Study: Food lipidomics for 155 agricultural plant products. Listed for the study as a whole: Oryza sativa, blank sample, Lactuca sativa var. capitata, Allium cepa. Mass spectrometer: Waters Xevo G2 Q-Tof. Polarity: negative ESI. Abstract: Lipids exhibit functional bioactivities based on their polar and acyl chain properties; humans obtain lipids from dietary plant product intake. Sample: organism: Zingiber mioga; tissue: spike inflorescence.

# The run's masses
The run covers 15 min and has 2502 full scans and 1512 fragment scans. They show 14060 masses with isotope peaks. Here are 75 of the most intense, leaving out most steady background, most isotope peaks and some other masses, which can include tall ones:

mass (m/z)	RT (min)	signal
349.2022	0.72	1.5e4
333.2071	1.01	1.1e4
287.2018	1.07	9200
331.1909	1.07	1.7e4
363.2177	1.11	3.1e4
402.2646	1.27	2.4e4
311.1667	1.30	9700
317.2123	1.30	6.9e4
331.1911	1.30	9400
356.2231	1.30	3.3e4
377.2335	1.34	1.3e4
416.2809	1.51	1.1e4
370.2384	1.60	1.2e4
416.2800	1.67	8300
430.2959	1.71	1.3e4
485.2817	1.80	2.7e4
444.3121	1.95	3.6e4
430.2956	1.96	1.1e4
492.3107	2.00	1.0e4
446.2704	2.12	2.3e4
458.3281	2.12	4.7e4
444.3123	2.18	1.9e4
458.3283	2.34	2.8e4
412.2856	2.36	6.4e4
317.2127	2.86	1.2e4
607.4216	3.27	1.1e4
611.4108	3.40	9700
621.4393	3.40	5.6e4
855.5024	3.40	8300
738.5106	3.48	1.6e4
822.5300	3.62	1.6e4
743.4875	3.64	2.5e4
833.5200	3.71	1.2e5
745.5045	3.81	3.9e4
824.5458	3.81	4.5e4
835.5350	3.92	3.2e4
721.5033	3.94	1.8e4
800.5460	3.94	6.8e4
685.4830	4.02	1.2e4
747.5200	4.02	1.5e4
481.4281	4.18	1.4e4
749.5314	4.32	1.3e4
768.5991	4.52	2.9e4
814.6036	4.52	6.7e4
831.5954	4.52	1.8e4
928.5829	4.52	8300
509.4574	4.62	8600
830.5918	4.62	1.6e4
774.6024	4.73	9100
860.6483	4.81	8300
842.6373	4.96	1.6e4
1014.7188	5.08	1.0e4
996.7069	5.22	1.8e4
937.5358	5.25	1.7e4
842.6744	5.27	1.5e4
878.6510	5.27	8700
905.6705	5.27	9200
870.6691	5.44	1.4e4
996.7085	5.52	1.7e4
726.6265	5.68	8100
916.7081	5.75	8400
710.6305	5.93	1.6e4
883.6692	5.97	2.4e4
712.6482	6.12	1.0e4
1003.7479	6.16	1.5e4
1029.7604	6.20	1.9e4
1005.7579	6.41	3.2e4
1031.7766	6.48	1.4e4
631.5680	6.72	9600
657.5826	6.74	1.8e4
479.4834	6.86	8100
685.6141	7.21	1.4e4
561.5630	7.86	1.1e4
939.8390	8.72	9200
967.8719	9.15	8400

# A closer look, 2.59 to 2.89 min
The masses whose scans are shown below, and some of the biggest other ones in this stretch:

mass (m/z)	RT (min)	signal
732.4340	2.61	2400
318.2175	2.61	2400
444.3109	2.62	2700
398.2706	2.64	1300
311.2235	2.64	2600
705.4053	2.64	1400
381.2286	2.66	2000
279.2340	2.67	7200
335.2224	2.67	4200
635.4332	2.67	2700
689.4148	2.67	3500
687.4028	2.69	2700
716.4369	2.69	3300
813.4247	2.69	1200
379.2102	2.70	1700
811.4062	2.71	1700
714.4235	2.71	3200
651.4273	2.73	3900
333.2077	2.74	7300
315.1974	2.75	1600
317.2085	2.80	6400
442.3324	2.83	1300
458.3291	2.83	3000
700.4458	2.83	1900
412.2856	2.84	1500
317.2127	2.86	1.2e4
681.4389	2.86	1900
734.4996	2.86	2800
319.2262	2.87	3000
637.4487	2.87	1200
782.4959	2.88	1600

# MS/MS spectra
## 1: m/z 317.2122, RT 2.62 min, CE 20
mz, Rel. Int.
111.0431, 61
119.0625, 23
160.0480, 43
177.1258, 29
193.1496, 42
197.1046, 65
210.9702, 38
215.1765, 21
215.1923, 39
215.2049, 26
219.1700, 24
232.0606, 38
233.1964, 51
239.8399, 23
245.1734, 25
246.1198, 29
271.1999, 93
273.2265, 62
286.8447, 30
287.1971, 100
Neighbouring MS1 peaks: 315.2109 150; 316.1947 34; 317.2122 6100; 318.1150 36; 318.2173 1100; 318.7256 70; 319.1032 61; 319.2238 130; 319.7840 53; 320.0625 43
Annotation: Ion formula probably C20H29O3-. Some main peaks are unassigned, so the spectrum may be mixed.

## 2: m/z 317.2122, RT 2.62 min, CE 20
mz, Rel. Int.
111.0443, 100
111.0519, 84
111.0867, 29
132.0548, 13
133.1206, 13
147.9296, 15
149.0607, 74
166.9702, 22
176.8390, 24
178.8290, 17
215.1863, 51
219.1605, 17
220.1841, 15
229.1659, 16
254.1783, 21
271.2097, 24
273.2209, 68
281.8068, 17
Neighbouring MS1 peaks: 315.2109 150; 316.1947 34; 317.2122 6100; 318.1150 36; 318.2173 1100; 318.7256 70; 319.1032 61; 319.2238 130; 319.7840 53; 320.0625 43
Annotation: The ion is C20H29O3-. Some main peaks are unassigned, so the spectrum may be mixed.

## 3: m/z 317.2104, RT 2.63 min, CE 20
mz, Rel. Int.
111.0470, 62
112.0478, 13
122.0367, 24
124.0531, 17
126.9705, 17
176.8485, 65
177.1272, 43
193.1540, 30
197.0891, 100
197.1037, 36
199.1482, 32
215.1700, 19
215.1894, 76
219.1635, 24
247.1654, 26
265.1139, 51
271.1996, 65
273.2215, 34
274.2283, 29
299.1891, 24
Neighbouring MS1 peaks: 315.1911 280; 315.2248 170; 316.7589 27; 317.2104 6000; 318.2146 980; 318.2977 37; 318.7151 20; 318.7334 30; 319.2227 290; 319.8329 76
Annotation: The ion is C20H29O3-. A better scan would help confirm this. Some main peaks are unassigned, so the spectrum may be mixed.

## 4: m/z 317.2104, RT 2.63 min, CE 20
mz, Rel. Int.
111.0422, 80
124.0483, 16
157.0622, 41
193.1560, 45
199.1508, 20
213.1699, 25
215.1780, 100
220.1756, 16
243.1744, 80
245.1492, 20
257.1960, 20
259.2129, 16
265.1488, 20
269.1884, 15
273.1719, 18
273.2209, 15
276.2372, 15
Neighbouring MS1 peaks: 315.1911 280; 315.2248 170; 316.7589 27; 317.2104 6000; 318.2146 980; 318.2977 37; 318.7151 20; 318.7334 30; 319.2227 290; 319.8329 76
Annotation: Ion formula probably C20H29O3-. A better scan would help confirm this. Some main peaks are unassigned, so the spectrum may be mixed.

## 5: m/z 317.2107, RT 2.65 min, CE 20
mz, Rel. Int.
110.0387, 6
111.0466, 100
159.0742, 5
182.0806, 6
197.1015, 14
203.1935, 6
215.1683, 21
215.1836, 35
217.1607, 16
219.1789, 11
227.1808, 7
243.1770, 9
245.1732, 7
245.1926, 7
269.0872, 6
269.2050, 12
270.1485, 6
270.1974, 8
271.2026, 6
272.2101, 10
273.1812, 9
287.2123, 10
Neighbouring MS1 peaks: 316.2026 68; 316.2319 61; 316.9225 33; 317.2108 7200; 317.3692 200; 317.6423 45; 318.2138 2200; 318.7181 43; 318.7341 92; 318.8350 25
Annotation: Ion formula probably C20H29O3-. A better scan would help confirm this.

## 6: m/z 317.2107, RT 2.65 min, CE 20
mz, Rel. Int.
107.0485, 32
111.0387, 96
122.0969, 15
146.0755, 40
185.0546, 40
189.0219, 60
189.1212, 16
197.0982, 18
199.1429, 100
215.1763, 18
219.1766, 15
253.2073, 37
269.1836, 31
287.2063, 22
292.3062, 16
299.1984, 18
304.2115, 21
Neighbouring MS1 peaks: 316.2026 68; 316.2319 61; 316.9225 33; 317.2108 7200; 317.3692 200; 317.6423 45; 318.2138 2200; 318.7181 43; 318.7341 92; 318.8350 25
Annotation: Ion formula probably C20H29O3-. A better scan would help confirm this. Some main peaks are unassigned, so the spectrum may be mixed.

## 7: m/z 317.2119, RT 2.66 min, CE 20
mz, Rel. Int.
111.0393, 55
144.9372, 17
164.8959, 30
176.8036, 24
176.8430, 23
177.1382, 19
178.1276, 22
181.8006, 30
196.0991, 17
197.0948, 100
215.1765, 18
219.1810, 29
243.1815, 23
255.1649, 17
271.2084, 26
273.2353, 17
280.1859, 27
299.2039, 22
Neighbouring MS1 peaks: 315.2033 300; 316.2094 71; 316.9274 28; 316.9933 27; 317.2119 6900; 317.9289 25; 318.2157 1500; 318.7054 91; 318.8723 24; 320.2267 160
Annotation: Ion formula probably C20H29O3-. Some main peaks are unassigned, so the spectrum may be mixed.

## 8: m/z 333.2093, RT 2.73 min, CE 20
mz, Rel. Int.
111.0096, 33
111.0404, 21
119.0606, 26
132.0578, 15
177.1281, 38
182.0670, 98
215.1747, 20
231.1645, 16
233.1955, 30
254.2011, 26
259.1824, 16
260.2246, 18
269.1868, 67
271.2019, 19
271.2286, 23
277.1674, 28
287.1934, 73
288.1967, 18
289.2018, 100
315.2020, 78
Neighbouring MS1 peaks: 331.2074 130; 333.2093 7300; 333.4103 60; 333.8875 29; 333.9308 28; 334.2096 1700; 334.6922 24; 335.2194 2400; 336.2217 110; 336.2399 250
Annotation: The ion is C20H29O4-. A better scan would help confirm this. Some main peaks are unassigned, so the spectrum may be mixed.

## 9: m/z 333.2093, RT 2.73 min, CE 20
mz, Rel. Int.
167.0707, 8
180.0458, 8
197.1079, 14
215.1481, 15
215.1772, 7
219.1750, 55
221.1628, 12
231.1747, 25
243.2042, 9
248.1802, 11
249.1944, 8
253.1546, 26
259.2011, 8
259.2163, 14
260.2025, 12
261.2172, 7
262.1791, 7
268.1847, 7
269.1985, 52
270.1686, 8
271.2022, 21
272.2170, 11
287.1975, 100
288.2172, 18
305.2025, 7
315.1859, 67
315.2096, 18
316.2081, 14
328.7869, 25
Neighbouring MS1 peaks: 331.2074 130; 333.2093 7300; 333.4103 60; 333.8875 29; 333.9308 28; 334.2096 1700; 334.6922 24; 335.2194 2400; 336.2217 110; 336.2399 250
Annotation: The ion is C20H29O4-. A better scan would help confirm this. Some main peaks are unassigned, so the spectrum may be mixed.

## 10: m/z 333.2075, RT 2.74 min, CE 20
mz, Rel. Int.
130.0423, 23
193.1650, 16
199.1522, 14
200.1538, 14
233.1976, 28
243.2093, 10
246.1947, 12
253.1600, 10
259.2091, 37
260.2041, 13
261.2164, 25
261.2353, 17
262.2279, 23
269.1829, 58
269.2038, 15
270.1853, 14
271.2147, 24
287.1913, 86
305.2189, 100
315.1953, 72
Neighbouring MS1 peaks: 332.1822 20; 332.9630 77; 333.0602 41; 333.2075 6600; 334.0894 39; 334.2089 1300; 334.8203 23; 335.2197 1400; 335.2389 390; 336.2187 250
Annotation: The ion is C20H29O4-. Some main peaks are unassigned, so the spectrum may be mixed.

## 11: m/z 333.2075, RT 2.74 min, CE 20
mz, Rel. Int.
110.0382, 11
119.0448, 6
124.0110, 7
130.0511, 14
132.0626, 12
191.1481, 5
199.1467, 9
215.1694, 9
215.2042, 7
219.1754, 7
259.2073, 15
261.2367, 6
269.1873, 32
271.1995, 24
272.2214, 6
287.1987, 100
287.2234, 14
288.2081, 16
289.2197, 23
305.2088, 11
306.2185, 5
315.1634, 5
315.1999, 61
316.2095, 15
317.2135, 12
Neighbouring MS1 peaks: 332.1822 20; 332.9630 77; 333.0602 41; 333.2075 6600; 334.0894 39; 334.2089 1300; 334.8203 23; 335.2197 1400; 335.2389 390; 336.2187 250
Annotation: The ion is C20H29O4-. A better scan would help confirm this.

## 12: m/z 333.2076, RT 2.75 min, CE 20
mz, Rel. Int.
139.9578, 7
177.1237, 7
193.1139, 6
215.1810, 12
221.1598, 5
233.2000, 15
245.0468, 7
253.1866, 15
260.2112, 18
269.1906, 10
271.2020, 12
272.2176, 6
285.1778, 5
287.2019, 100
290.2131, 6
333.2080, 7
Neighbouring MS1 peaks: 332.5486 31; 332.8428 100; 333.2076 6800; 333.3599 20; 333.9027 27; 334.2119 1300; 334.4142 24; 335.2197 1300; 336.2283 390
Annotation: The ion is C20H29O4-.
Annotated peaks:
- 215.1810 C16H23-
- 269.1906 C19H25O- (loss of CH2O2 + H2O)
- 287.2019 C19H27O2- (loss of CH2O2)
- 333.2080 precursor

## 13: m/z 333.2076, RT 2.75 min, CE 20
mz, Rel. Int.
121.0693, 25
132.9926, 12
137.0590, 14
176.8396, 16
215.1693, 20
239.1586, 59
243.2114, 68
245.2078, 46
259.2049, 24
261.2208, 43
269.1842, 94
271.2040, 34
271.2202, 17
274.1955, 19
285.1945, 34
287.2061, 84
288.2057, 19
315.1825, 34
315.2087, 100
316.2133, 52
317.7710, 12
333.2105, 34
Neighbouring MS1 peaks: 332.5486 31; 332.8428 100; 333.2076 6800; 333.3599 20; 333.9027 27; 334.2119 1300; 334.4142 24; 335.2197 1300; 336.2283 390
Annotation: The ion is C20H29O4-. Some main peaks are unassigned, so the spectrum may be mixed.

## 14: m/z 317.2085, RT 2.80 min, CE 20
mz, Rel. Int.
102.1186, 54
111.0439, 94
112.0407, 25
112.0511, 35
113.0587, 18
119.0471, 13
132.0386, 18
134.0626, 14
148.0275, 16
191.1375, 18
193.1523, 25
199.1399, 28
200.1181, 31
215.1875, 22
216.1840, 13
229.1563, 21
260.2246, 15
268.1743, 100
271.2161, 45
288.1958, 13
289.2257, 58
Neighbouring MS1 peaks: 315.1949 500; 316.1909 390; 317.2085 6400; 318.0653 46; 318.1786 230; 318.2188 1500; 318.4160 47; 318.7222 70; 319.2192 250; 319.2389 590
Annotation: Small ions: 112.0511 C4H6N3O-, 112.0407 C5H6NO2-. No formula scored well. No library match.

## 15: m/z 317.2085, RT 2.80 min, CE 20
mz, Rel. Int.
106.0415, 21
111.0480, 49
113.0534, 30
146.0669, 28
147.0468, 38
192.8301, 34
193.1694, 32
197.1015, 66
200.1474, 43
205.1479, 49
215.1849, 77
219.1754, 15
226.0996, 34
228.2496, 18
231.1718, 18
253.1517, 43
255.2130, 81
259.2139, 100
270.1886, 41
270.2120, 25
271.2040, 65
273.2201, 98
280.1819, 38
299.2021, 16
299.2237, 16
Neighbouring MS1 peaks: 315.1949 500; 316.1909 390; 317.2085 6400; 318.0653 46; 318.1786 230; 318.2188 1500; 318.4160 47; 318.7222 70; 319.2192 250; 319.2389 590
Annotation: Ion formula probably C15H29N2O5-. Some main peaks are unassigned, so the spectrum may be mixed.

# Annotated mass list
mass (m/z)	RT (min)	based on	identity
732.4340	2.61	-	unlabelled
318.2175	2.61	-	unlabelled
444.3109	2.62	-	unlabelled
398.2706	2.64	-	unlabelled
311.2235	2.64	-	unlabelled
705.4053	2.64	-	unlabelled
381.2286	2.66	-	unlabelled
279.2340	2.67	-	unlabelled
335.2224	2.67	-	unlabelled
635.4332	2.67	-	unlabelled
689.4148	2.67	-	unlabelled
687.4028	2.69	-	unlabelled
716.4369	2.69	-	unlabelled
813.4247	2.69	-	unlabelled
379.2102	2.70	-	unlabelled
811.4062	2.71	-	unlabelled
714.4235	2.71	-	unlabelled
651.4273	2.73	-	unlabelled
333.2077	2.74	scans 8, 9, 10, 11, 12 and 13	probably C20H29O4- (the spectrum may be mixed)
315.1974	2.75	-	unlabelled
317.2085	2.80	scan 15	tentatively C15H29N2O5- (the spectrum may be mixed)
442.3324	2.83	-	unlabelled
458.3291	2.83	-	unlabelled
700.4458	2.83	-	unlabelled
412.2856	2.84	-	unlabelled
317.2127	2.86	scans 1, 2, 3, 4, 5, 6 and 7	tentatively C20H29O3- (the spectrum may be mixed)
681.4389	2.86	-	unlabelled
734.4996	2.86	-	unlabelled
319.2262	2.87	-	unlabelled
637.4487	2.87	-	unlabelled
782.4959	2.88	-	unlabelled